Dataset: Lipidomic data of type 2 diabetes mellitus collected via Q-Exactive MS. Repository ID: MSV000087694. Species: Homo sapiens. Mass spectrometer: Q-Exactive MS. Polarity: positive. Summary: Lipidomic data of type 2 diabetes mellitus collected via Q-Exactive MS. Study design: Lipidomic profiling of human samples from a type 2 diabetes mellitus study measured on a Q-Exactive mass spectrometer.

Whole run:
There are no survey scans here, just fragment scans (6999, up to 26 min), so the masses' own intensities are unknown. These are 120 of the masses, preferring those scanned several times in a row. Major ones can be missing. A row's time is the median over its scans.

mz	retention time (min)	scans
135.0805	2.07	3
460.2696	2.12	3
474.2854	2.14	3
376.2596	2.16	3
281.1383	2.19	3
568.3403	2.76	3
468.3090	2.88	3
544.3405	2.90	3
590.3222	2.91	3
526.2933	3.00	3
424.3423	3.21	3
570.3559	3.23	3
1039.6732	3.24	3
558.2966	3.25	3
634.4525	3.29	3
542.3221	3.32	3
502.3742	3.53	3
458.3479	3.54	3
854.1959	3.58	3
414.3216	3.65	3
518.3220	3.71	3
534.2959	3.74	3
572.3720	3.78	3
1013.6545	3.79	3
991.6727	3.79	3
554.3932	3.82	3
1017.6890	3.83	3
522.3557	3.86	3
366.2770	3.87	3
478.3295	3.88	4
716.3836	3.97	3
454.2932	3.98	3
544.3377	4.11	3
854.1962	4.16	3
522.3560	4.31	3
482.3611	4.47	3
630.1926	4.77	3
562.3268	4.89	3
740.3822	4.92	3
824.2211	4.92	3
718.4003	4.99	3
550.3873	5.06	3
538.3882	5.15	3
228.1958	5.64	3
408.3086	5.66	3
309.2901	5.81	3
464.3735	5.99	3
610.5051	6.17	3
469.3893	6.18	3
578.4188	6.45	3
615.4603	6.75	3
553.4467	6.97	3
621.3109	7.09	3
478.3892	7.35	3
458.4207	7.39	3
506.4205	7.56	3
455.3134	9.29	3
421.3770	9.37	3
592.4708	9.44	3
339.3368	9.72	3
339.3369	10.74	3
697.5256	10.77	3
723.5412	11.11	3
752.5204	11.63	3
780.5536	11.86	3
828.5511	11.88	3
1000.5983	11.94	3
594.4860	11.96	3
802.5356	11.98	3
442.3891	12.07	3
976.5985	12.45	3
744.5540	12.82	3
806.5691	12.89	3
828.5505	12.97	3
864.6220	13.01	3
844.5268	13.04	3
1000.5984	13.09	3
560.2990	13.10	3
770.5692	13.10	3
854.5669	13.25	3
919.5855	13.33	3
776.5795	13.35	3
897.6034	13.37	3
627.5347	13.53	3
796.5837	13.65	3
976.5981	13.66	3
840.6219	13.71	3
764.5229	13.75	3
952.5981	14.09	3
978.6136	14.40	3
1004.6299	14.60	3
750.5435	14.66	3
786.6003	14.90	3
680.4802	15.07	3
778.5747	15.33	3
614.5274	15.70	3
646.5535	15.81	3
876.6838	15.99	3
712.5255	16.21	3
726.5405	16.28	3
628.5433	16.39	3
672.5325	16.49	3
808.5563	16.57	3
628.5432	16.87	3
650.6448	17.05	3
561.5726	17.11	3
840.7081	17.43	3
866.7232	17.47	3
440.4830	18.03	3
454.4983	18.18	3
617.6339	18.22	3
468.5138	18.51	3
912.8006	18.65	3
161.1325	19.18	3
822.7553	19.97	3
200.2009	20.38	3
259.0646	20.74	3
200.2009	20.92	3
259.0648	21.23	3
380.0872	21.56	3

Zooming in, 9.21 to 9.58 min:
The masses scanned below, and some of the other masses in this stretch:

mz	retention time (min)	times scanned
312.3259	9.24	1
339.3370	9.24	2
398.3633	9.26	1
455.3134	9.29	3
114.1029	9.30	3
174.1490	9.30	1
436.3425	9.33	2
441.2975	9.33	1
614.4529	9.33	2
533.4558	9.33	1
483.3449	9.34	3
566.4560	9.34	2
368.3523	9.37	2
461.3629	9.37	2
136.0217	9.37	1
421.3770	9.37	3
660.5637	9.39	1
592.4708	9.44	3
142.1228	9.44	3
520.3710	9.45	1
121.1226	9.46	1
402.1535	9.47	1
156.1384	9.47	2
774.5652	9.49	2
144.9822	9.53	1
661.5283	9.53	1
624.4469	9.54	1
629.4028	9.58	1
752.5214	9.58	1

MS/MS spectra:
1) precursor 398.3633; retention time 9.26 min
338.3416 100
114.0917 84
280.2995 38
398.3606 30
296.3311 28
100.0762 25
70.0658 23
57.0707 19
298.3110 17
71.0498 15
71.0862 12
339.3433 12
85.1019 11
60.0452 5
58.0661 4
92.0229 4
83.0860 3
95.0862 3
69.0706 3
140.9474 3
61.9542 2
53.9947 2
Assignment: Ion C24H48NO3+, likely [M+H]+ of C24H47NO3; structure open. Estimated probability 0.86. Likely class: Carboxylic acids and derivatives.
Assigned peaks:
  57.0707 = C4H9+
  58.0661 = C3H8N+
  60.0452 = C2H6NO+
  70.0658 = C4H8N+
  71.0498 = C4H7O+
  71.0862 = C5H11+
  85.1019 = C6H13+
  100.0762 = C5H10NO+
  114.0917 = C6H12NO+
  298.3110 = C19H40NO+ (loss of C5H8O2)
  398.3606 = C24H48NO3+ precursor

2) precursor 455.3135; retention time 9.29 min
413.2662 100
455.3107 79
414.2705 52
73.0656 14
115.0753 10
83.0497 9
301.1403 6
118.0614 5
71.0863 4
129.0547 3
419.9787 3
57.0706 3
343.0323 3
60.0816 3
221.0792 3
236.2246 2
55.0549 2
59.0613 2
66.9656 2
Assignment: By mass alone: 83.0497 C5H7O+, 73.0656 C4H9O+. No formula scored well. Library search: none.

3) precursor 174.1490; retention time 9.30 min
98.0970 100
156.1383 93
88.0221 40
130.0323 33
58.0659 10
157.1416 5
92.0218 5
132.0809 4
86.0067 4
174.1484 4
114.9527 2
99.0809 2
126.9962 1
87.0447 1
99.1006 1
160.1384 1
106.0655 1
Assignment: Composition C9H20NO2+; not identified further. Estimated probability 1.00.
Assigned peaks:
  58.0659 = C3H8N+ (loss of C6H12O2)
  98.0970 = C6H12N+ (loss of C3H8O2)
  156.1383 = C9H18NO+ (loss of H2O)
  174.1484 = C9H20NO2+ precursor

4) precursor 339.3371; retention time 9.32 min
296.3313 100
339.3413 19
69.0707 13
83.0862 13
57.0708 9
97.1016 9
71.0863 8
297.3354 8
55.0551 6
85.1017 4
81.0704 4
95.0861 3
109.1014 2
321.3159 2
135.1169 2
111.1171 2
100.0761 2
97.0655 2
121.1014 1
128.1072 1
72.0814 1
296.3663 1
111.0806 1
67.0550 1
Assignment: Tentatively [(Z)-icos-11-enyl]urea, CCCCCCCCC=CCCCCCCCCCCNC(N)=O or a related isomer (C21H42N2O, [M+H]+). Estimated probability 0.52. Likely class: Carboximidic acids and derivatives.
Assigned peaks:
  55.0551 = C4H7+
  57.0708 = C4H9+
  69.0707 = C5H9+
  71.0863 = C5H11+
  83.0862 = C6H11+
  85.1017 = C6H13+
  97.1016 = C7H13+
  296.3313 = C20H42N+ (loss of HNCO)
  339.3413 = C21H43N2O+ precursor

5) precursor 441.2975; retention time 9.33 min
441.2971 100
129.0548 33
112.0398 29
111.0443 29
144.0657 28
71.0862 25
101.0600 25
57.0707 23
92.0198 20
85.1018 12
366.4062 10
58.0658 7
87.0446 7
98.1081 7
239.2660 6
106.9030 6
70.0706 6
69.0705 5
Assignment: Ion C26H42NaO4+, likely [M+Na]+ of C26H42O4; structure open. Estimated probability 0.73. Likely class: Benzene and substituted derivatives. Another ion of the same compound would help confirm this.
Assigned peaks:
  57.0707 = C4H9+
  69.0705 = C5H9+
  71.0862 = C5H11+
  85.1018 = C6H13+
  87.0446 = C4H7O2+
  101.0600 = C5H9O2+
  111.0443 = C6H7O2+
  129.0548 = C6H9O3+
  441.2971 = C26H42NaO4+ precursor

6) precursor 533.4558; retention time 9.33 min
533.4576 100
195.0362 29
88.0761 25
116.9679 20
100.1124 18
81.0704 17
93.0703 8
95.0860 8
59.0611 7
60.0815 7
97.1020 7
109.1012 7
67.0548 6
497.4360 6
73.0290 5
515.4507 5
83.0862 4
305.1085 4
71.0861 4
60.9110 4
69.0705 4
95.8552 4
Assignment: Best ion formula, uncertain: C32H62NaO4+. Another ion of the same compound would help confirm this.

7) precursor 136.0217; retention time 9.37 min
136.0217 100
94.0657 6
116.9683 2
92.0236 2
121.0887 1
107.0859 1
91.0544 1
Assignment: No formula scored well. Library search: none.

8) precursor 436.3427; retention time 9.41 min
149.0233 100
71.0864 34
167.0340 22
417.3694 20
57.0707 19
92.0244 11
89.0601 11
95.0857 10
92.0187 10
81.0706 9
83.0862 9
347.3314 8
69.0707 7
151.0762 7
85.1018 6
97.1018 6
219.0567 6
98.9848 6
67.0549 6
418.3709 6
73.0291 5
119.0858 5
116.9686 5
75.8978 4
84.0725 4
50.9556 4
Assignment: Ion C26H46NO4+, likely [M+NH4]+ of C26H42O4; structure open. Estimated probability 0.82.
Assigned peaks:
  57.0707 = C4H9+
  67.0549 = C5H7+
  69.0707 = C5H9+
  71.0864 = C5H11+
  73.0291 = C3H5O2+
  81.0706 = C6H9+
  83.0862 = C6H11+
  85.1018 = C6H13+
  95.0857 = C7H11+
  97.1018 = C7H13+
  119.0858 = C9H11+
  149.0233 = C8H5O3+
  151.0762 = C9H11O2+
  167.0340 = C8H7O4+
  347.3314 = C24H43O+ (loss of C2H3NO3)
Chance of each structure for C26H42O4 [M+NH4]+:
  Diisononyl phthalate, CC(C)CCCCCCOC(=O)c1ccccc1C(=O)OCCCCCCC(C)C 0.18
  4-(16-methylheptadecoxycarbonyl)benzoic acid, CC(C)CCCCCCCCCCCCCCCOC(=O)c1ccc(C(=O)O)cc1 0.03
  3-octadecoxycarbonylbenzoic acid, CCCCCCCCCCCCCCCCCCOC(=O)c1cccc(C(=O)O)c1 0.03
  other 0.76

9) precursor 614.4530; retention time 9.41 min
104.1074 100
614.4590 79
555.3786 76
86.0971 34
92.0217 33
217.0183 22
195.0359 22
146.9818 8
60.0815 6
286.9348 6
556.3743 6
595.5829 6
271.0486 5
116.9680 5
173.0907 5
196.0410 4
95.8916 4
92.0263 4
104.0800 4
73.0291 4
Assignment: By mass alone: 104.1074 C5H14NO+, 86.0971 C5H12N+, 60.0815 C3H10N+. Commonly read as 104.1074 (choline), 86.0971 (leucine or isoleucine immonium), though other structures fit. No formula scored well. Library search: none.

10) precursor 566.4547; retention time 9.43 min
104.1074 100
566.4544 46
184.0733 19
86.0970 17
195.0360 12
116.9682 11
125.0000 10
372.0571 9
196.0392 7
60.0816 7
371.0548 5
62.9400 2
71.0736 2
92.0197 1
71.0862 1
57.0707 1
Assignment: Composition C32H65KNO4+; not identified further. Another ion of the same compound would help confirm this. Estimated probability 0.95.
Assigned peaks:
  60.0816 = C3H10N+
  86.0970 = C5H12N+
  104.1074 = C5H14NO+
  125.0000 = C4H6KO2+
  566.4544 = C32H65KNO4+ precursor

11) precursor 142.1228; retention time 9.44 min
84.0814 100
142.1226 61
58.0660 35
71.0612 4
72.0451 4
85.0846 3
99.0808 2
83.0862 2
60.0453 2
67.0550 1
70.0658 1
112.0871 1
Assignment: Ion C8H16NO+, likely [M+H]+ of C8H15NO; structure open. Estimated probability 0.72.
Assigned peaks:
  58.0660 = C3H8N+ (loss of C5H8O)
  84.0814 = C5H10N+ (loss of C3H6O)
  142.1226 = C8H16NO+ precursor

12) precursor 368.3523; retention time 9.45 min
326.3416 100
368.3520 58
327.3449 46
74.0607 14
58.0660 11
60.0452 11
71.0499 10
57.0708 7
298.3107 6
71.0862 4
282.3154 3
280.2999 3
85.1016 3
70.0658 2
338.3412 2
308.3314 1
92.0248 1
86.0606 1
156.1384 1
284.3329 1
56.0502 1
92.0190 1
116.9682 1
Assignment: Composition C23H46NO2+; not identified further.

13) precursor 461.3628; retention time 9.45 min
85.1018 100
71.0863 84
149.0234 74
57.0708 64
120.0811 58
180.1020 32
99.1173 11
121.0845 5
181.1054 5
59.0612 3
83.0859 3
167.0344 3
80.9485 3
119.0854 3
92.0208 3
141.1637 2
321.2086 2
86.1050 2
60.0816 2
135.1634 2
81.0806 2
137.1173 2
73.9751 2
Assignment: Formula candidates: C29H49O4+, score 0.79. If C29H49O4+: peaks explained: 149.0234 C8H5O3+, 99.1173 C7H15+, 85.1018 C6H13+, 71.0863 C5H11+, 57.0708 C4H9+. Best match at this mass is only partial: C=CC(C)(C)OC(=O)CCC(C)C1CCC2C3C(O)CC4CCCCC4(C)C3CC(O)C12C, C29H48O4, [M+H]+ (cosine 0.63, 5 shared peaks).

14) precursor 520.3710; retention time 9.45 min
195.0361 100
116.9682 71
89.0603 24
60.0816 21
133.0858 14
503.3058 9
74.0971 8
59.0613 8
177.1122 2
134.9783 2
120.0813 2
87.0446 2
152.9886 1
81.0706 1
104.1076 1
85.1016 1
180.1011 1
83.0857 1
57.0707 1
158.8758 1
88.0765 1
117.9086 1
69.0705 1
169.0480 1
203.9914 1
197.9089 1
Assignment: By mass alone: 89.0603 C4H9O2+, 74.0971 C4H12N+. Commonly read as 89.0603 (polyethylene glycol unit), though other structures fit. No formula scored well. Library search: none.

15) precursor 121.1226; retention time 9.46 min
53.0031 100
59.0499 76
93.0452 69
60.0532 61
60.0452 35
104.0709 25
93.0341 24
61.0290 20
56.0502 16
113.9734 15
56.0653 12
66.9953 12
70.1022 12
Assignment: No formula scored well. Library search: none.

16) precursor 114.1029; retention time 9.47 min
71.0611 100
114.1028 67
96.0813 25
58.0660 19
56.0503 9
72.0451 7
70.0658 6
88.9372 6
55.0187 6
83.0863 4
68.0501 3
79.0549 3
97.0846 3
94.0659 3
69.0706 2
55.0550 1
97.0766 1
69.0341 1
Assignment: Ion C5H12N3+, likely [M+H]+ of C5H11N3; structure open. Estimated probability 0.73.
Assigned peaks:
  56.0503 = C3H6N+ (loss of C2H6N2)
  58.0660 = C3H8N+ (loss of C2H4N2)
  70.0658 = C4H8N+ (loss of CH4N2)
  71.0611 = C3H7N2+ (loss of C2H5N)
  114.1028 = C5H12N3+ precursor

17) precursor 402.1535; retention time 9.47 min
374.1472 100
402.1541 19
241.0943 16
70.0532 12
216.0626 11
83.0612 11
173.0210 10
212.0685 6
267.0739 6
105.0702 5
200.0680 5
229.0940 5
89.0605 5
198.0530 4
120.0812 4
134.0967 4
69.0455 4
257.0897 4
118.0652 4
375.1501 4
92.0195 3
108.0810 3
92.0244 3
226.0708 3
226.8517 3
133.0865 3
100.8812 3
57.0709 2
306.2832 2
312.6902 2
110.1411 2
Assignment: By mass alone: 105.0702 C8H9+, 83.0612 C4H7N2+. Formula candidates: C15H22ClN9NaO+, score 0.40. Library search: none.

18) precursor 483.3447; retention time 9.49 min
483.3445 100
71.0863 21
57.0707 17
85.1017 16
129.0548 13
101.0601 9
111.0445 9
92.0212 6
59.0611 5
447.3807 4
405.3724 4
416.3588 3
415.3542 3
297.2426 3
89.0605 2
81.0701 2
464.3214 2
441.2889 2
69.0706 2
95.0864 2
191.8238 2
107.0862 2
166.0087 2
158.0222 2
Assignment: Tentatively 2-O-(8-methylnonyl) 1-O-undecyl benzene-1,2-dicarboxylate, CCCCCCCCCCCOC(=O)c1ccccc1C(=O)OCCCCCCCC(C)C or a related isomer (C29H48O4, [M+Na]+). Estimated probability 0.52. Likely class: Benzene and substituted derivatives. Another ion of the same compound would help confirm this.
Assigned peaks:
  57.0707 = C4H9+
  69.0706 = C5H9+
  71.0863 = C5H11+
  81.0701 = C6H9+
  85.1017 = C6H13+
  95.0864 = C7H11+
  101.0601 = C5H9O2+
  107.0862 = C8H11+
  111.0445 = C6H7O2+
  129.0548 = C6H9O3+
  297.2426 = C18H33O3+ (loss of C11H15NaO)
  483.3445 = C29H48NaO4+ precursor

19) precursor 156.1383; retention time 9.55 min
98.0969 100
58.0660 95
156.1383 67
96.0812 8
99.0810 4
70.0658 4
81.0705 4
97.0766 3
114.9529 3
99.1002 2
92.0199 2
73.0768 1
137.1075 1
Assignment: Tentatively Triacetonamine, CC1(C)CC(=O)CC(C)(C)N1 (C9H17NO, [M+H]+). Estimated probability 0.66.
Assigned peaks:
  58.0660 = C3H8N+ (loss of C6H10O)
  96.0812 = C6H10N+ (loss of C3H8O)
  98.0969 = C6H12N+ (loss of C3H6O)
  99.0810 = C6H11O+ (loss of C3H7N)
  156.1383 = C9H18NO+ precursor
Chance of each structure for C9H17NO [M+H]+:
  Triacetonamine, CC1(C)CC(=O)CC(C)(C)N1 0.66
  other 0.34

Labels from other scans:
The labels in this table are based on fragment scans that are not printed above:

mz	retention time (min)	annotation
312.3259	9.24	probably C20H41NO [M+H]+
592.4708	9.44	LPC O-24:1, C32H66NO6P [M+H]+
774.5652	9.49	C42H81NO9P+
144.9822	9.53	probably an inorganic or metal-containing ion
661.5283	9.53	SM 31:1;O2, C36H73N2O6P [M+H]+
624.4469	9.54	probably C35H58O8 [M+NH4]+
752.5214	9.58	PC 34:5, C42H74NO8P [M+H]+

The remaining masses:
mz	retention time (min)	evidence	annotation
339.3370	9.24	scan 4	tentatively [(Z)-icos-11-enyl]urea or an isomer, C21H42N2O [M+H]+
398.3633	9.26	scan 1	probably C24H47NO3 [M+H]+
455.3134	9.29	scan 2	unlabelled
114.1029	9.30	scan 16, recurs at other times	probably C5H11N3 [M+H]+ (perhaps background, or a peak's tail)
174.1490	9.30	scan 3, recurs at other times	C9H20NO2+ (perhaps background, or a peak's tail)
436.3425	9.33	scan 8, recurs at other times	probably C26H42O4 [M+NH4]+ (perhaps background, or a peak's tail)
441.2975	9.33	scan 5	probably C26H42O4 [M+Na]+
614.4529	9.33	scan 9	unlabelled
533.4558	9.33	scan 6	tentatively C32H62NaO4+
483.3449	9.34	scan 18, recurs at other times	tentatively 2-O-(8-methylnonyl) 1-O-undecyl benzene-1,2-dicarboxylate or an isomer, C29H48O4 [M+Na]+, usually a lab contaminant (perhaps background, or a peak's tail)
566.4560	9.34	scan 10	probably C32H65KNO4+
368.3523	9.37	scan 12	probably C23H46NO2+
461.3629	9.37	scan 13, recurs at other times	unlabelled (perhaps background, or a peak's tail)
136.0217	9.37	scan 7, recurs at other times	unlabelled (perhaps background, or a peak's tail)
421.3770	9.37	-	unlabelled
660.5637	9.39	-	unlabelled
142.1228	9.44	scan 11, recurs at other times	probably C8H15NO [M+H]+ (perhaps background, or a peak's tail)
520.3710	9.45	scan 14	unlabelled
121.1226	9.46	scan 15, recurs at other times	unlabelled (perhaps background, or a peak's tail)
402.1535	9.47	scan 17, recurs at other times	unlabelled (perhaps background, or a peak's tail)
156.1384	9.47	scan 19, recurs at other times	tentatively Triacetonamine, C9H17NO [M+H]+, usually a lab contaminant (perhaps background, or a peak's tail)
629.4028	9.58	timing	probably [M+Na]+ of the molecule that gives 624.4469 (C35H58O8)

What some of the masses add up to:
- At 9.54 min, 2 masses probably come from one molecule, C35H58O8: 624.4469 [M+NH4]+ and 629.4028 [M+Na]+.